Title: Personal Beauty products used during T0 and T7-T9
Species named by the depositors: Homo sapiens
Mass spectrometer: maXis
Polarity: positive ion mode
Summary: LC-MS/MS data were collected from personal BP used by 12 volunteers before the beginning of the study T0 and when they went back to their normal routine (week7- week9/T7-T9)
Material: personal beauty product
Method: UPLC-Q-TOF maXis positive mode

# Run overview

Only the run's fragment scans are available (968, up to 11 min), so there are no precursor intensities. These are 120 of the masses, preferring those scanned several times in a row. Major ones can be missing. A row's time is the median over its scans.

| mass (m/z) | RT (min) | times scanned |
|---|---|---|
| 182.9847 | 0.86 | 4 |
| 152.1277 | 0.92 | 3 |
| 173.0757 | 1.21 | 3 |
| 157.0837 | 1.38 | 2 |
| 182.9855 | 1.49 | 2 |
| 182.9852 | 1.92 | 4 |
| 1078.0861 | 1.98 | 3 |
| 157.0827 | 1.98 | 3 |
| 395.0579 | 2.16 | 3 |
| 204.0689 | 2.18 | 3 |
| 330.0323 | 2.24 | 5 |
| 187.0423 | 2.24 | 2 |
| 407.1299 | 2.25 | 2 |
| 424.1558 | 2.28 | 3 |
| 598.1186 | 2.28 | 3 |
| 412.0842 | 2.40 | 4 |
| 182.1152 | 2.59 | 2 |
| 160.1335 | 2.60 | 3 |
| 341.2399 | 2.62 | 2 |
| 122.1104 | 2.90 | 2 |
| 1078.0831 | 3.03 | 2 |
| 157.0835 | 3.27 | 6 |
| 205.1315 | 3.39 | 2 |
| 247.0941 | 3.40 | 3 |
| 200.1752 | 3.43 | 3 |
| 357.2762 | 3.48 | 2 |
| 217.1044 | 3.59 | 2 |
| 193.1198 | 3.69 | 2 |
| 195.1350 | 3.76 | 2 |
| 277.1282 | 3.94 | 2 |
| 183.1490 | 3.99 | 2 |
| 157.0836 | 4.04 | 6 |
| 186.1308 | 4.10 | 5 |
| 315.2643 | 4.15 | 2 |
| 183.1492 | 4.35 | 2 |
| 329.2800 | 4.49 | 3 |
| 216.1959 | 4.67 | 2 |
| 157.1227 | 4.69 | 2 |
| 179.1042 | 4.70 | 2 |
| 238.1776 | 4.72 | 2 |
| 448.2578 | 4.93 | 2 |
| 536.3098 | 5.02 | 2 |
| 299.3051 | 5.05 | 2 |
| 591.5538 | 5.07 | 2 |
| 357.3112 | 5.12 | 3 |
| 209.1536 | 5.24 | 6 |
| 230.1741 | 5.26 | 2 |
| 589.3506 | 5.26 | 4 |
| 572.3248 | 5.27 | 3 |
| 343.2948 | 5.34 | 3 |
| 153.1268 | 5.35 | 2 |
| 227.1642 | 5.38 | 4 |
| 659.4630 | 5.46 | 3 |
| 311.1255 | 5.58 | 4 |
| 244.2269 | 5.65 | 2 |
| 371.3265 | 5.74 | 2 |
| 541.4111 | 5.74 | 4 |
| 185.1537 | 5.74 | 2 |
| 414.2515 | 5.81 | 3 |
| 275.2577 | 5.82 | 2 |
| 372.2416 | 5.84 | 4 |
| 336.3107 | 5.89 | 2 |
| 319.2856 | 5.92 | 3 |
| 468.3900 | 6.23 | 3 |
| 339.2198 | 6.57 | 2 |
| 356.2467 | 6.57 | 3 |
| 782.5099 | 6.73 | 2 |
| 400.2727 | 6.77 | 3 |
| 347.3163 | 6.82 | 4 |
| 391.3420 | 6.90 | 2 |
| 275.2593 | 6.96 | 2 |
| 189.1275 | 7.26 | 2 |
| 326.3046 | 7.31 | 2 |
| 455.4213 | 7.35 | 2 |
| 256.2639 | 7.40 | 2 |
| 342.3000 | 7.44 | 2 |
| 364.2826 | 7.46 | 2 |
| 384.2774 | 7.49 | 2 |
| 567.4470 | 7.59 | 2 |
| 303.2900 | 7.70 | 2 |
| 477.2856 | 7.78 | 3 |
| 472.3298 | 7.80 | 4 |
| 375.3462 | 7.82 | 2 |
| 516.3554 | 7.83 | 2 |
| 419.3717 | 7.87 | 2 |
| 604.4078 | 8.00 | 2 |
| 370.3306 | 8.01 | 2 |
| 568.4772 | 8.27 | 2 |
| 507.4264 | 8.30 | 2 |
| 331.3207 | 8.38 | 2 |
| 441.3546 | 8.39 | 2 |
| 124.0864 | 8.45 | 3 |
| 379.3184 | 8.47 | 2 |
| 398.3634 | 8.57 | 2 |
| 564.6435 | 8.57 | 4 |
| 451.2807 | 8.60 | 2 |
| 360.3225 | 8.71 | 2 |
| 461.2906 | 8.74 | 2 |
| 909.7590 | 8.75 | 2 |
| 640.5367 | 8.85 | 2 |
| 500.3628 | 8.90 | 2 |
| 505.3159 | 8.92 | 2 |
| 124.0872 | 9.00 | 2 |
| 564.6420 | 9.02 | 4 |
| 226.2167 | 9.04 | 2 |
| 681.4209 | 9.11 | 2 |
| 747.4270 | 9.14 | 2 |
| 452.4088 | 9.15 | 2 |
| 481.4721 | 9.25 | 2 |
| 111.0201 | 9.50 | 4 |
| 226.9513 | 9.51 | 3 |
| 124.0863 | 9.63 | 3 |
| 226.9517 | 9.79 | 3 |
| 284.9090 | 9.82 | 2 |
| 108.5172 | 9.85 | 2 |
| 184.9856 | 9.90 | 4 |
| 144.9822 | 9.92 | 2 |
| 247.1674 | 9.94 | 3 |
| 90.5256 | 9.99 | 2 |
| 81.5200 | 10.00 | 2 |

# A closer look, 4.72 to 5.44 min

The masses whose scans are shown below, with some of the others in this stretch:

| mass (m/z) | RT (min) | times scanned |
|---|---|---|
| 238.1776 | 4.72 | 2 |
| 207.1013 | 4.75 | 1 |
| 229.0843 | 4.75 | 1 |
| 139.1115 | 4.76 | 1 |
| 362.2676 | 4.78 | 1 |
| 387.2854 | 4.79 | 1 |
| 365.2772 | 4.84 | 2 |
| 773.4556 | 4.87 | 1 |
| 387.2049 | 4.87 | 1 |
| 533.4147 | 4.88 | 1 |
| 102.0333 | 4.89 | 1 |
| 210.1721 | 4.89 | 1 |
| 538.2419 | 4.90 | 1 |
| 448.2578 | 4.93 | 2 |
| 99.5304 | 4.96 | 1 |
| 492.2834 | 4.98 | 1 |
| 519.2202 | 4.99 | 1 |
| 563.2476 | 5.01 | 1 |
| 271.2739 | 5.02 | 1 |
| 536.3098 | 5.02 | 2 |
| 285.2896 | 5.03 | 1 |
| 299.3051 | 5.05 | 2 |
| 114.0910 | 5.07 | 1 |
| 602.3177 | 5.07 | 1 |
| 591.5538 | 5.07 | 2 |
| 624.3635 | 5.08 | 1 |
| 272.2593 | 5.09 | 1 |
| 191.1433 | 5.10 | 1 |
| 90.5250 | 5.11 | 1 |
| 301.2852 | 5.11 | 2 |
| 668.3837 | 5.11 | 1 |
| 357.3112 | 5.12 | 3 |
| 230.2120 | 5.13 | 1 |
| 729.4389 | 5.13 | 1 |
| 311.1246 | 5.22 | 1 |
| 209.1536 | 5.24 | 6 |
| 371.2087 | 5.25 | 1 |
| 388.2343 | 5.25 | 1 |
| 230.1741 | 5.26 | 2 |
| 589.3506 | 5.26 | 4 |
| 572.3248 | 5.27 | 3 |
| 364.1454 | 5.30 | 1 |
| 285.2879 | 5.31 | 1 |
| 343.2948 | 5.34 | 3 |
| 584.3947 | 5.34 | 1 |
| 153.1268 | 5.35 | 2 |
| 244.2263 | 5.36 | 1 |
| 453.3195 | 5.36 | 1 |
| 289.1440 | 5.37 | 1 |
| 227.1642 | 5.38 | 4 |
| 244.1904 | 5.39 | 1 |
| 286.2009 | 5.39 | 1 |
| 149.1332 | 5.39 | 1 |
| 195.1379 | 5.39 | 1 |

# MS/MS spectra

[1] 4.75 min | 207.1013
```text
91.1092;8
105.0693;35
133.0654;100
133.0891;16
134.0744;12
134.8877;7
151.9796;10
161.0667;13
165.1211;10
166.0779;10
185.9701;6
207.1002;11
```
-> Ion formula probably C12H15O3+.
Assigned peaks:
207.1002: precursor
133.0654: C9H9O+ (loss of C3H6O2)
105.0693: C8H9+

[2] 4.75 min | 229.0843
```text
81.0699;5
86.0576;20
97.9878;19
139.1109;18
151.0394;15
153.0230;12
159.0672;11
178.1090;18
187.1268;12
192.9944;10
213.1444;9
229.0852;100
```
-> Ion formula probably C14H13O3+. This scan alone may not settle the call.

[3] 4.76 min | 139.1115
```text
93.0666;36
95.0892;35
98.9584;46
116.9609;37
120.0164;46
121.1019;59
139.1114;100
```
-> Ion C9H15O+, likely [M+H]+ of C9H14O; structure open.

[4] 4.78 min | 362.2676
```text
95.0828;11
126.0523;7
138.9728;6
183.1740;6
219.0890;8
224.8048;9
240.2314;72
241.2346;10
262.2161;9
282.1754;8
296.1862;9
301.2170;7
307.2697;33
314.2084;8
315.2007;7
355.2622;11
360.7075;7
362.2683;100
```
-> Ion formula probably C22H36NO3+.

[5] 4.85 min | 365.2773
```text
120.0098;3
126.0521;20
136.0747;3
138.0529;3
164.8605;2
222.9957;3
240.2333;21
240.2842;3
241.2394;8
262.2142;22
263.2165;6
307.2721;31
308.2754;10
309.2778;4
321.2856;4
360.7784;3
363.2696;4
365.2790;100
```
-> [M+Na]+ of C19H38N2O3: Lauramidopropyl betaine, CCCCCCCCCCCC(=O)NCCC[N+](C)(C)CC(=O)[O-], or an isomer much like it.
Assigned peaks:
365.2790: precursor
321.2856: C18H38N2NaO+ (loss of CO2)
240.2333: C15H30NO+
138.0529: C5H9NNaO2+
136.0747: C8H10NO+
126.0521: C4H9NNaO2+

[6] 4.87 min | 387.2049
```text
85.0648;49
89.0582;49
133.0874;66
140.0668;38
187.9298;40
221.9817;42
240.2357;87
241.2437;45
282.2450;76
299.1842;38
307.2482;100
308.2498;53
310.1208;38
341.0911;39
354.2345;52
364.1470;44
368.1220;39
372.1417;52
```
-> Mass differences fit SO3 to 307.2482. Small ions: 89.0582 C4H9O2+. Often a marker: 89.0582 (polyethylene glycol unit); isomers are possible.

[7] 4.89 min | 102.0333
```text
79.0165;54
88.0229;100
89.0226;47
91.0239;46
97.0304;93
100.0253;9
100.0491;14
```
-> Unknown.

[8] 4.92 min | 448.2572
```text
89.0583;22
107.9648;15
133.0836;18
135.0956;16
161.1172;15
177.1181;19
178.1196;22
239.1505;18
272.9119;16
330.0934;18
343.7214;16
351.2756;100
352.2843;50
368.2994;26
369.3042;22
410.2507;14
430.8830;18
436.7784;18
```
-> Mass differences fit SO3 to 368.2994. Small ions: 89.0583 C4H9O2+. Often a marker: 89.0583 (polyethylene glycol unit); isomers are possible.

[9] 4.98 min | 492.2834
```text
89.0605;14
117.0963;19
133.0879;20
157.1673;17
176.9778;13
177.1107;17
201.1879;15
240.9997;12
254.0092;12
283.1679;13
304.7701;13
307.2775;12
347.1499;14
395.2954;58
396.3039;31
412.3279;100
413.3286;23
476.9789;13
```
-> Mass differences fit SO3 to 412.3279. Small ions: 89.0605 C4H9O2+.

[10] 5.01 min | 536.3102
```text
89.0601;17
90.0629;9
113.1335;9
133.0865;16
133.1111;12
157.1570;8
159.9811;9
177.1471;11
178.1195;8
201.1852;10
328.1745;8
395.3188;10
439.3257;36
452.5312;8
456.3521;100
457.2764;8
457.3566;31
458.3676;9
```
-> Mass differences fit SO3 to 456.3521. Small ions: 113.1335 C8H17+, 89.0601 C4H9O2+. Often a marker: 89.0601 (polyethylene glycol unit); isomers are possible.

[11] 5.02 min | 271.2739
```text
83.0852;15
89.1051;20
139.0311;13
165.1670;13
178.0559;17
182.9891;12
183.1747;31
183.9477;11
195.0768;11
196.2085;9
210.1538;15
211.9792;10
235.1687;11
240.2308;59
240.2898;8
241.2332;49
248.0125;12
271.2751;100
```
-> Ion formula probably C16H35N2O+.

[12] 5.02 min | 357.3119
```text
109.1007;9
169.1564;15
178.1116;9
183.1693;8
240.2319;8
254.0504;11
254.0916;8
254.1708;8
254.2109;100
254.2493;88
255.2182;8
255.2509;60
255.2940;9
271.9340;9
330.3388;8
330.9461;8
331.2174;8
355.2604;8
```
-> Ion formula probably C20H41N2O3+. This scan alone may not settle the call.
Structure candidates for C20H40N2O3 [M+H]+, most likely first:
0.36 carboxymethyl-dimethyl-[3-(tridecanoylamino)propyl]azanium, CCCCCCCCCCCCC(=O)NCCC[N+](C)(C)CC(=O)[O-]
0.64 none of these
Assigned peaks:
254.2493: C16H32NO+
254.2109: C15H28NO2+
240.2319: C15H30NO+
109.1007: C8H13+

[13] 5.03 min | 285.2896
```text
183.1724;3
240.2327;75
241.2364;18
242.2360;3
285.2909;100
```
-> Ion C17H37N2O+, likely [M+H]+ of C17H36N2O; structure open. This scan alone may not settle the call.
Assigned peaks:
285.2909: precursor
240.2327: C15H30NO+ (loss of C2H7N)

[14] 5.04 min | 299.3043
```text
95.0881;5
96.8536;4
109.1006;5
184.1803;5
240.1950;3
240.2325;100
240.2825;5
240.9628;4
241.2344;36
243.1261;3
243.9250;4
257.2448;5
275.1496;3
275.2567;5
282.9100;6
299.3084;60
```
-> Ion C18H39N2O+, likely [M+H]+ of C18H38N2O; structure open. This scan alone may not settle the call.
Assigned peaks:
299.3084: precursor
240.2325: C15H30NO+ (loss of C3H9N)
109.1006: C8H13+

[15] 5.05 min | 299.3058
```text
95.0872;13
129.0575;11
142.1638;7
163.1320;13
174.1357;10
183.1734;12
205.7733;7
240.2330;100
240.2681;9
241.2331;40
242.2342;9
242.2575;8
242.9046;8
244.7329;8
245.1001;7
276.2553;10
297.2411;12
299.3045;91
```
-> Ion C18H39N2O+, likely [M+H]+ of C18H38N2O; structure open.
Assigned peaks:
299.3045: precursor
240.2681: C16H34N+ (loss of C2H5NO)
240.2330: C15H30NO+ (loss of C3H9N)
183.1734: C12H23O+

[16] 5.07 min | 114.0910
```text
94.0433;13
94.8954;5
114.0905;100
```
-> Composition C6H12NO+; not identified further. This scan alone may not settle the call.

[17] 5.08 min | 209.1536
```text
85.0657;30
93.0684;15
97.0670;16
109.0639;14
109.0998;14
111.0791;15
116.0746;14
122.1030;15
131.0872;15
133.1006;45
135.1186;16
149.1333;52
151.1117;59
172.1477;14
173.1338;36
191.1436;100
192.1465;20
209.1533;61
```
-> Composition C13H21O2+; not identified further.
Assigned peaks:
209.1533: precursor
191.1436: C13H19O+ (loss of H2O)
173.1338: C13H17+ (loss of 2 H2O)
151.1117: C10H15O+ (loss of C3H6O)
149.1333: C11H17+ (loss of C2H4O2)
133.1006: C10H13+ (loss of C3H8O2)
111.0791: C7H11O+ (loss of C6H10O)
109.0998: C8H13+
109.0639: C7H9O+
93.0684: C7H9+
85.0657: C5H9O+

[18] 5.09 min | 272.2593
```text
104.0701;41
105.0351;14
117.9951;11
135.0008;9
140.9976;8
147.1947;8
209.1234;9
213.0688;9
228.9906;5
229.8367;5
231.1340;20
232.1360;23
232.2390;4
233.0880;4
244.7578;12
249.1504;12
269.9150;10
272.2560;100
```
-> Ion formula probably C16H34NO2+.

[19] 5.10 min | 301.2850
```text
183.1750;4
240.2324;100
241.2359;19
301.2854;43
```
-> Ion formula probably C17H37N2O2+. This scan alone may not settle the call.
Structure candidates for C17H36N2O2 [M+H]+, most likely first:
0.22 lauramidopropyl dimethylamine oxide, CCCCCCCCCCCC(=O)NCCC[N+](C)(C)[O-]
0.78 none of these
Assigned peaks:
301.2854: precursor
240.2324: C15H30NO+ (loss of C2H7NO)

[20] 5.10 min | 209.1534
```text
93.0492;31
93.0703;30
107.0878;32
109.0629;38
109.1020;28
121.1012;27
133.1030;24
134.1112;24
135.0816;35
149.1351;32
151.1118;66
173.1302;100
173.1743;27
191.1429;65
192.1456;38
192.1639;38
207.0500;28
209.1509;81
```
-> Mass differences fit H2O to 191.1429. Small ions: 121.1012 C9H13+, 109.1020 C8H13+, 93.0703 C7H9+.

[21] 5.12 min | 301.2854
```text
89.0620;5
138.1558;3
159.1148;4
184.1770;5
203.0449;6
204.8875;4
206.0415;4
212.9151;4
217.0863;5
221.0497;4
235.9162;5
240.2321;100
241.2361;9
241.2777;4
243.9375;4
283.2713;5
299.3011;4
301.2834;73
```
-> Likely lauramidopropyl dimethylamine oxide, CCCCCCCCCCCC(=O)NCCC[N+](C)(C)[O-] or a close isomer (C17H36N2O2, [M+H]+). This scan alone may not settle the call.
Assigned peaks:
301.2834: precursor
240.2321: C15H30NO+ (loss of C2H7NO)

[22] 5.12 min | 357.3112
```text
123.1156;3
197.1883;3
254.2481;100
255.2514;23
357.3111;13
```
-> Ion C20H41N2O3+, likely [M+H]+ of C20H40N2O3; structure open.
Structure candidates for C20H40N2O3 [M+H]+, most likely first:
0.29 carboxymethyl-dimethyl-[3-(tridecanoylamino)propyl]azanium, CCCCCCCCCCCCC(=O)NCCC[N+](C)(C)CC(=O)[O-]
0.04 carboxymethyl-[4-(dodecylamino)-4-oxobutyl]-dimethylazanium, CCCCCCCCCCCCNC(=O)CCC[N+](C)(C)CC(=O)[O-]
0.67 none of these
Assigned peaks:
357.3111: precursor
254.2481: C16H32NO+

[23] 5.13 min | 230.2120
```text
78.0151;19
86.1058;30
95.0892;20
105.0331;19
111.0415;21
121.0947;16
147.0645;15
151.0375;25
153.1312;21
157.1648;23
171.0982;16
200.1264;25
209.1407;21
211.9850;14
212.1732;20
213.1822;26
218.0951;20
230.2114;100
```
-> Composition C13H28NO2+; not identified further. This scan alone may not settle the call. Much of the strong signal is not assigned to this ion.

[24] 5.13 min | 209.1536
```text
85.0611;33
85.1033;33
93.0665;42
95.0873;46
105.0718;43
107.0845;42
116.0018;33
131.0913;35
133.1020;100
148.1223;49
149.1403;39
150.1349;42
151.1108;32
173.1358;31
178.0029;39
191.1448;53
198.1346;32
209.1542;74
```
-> Ion C13H21O2+, likely [M+H]+ of C13H20O2; structure open. Much of the strong signal is not assigned to this ion.

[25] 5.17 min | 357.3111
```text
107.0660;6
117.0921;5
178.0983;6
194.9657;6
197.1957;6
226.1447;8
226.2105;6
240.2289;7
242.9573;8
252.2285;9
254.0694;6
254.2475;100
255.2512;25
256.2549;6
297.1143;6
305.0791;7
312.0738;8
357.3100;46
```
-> Ion formula probably C20H41N2O3+. This scan alone may not settle the call.
Structure candidates for C20H40N2O3 [M+H]+, most likely first:
0.36 carboxymethyl-dimethyl-[3-(tridecanoylamino)propyl]azanium, CCCCCCCCCCCCC(=O)NCCC[N+](C)(C)CC(=O)[O-]
0.64 none of these
Assigned peaks:
357.3100: precursor
254.2475: C16H32NO+
117.0921: C6H13O2+

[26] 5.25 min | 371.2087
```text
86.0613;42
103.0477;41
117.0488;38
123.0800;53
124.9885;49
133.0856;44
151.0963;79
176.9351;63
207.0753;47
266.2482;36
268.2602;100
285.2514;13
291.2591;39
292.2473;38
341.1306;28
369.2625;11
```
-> Composition C16H35O7S+; not identified further. This scan alone may not settle the call. Much of the strong signal is not assigned to this ion.

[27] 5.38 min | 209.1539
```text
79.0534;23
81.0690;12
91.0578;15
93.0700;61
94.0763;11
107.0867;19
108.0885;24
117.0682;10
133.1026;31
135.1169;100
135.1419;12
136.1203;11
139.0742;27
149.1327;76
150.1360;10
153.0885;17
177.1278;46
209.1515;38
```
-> Composition C13H21O2+; not identified further.
Assigned peaks:
209.1515: precursor
177.1278: C12H17O+ (loss of CH4O)
149.1327: C11H17+ (loss of C2H4O2)
139.0742: C8H11O2+ (loss of C5H10)
135.1169: C10H15+ (loss of C3H6O2)
107.0867: C8H11+
93.0700: C7H9+
81.0690: C6H9+
79.0534: C6H7+

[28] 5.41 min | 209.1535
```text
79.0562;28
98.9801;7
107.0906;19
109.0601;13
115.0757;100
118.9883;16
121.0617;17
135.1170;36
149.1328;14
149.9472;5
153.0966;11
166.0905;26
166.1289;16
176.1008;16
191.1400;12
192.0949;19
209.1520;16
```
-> Ion formula probably C13H21O2+.

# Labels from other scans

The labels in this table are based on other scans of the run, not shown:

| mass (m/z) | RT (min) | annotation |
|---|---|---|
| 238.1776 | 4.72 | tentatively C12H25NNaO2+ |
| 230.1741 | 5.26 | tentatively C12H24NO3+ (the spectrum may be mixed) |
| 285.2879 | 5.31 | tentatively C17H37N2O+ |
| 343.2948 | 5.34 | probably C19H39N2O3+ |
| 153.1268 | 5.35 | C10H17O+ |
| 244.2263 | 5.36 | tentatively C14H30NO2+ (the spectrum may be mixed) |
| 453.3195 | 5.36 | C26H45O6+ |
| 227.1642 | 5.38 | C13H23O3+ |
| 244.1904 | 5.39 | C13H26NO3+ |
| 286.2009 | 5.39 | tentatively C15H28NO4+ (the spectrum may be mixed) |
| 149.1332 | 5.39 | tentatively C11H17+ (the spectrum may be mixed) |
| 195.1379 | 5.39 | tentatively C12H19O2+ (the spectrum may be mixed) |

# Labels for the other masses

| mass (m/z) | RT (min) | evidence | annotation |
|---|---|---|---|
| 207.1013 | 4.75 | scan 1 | tentatively C12H15O3+ |
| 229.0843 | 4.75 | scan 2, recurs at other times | tentatively C14H13O3+ (perhaps background, or a peak's tail) |
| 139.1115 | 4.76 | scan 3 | probably C9H14O [M+H]+ |
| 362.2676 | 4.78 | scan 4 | tentatively C22H36NO3+ |
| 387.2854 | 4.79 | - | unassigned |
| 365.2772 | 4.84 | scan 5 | Lauramidopropyl betaine or an isomer, C19H38N2O3 [M+Na]+, usually a lab contaminant |
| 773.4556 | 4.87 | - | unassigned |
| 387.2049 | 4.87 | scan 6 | unassigned |
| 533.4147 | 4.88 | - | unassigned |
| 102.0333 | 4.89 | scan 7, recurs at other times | unassigned (perhaps background, or a peak's tail) |
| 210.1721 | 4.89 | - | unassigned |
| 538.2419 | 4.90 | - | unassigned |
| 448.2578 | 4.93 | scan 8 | unassigned |
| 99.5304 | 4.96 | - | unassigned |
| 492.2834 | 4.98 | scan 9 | unassigned |
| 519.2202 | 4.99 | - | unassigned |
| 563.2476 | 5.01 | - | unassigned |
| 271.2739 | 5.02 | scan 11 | tentatively C16H35N2O+ |
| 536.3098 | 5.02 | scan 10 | unassigned |
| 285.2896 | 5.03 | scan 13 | probably C17H36N2O [M+H]+ |
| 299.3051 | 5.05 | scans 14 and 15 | probably C18H38N2O [M+H]+ |
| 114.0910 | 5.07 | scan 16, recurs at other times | probably C6H12NO+ (perhaps background, or a peak's tail) |
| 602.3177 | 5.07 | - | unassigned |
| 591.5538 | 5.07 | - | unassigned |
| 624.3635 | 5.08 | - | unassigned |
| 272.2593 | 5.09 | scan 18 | tentatively C16H34NO2+ |
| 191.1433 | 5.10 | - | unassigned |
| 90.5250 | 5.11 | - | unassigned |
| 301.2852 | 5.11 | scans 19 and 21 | likely lauramidopropyl dimethylamine oxide or an isomer, C17H36N2O2 [M+H]+, usually a lab contaminant |
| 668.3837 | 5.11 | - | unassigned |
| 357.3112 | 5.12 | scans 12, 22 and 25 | probably C20H40N2O3 [M+H]+ |
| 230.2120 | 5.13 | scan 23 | probably C13H28NO2+ (the spectrum may be mixed) |
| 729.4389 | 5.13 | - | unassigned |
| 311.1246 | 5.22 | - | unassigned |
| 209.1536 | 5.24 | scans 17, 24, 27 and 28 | probably C13H20O2 [M+H]+ (the spectrum may be mixed) |
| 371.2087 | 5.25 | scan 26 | probably C16H35O7S+ (the spectrum may be mixed) |
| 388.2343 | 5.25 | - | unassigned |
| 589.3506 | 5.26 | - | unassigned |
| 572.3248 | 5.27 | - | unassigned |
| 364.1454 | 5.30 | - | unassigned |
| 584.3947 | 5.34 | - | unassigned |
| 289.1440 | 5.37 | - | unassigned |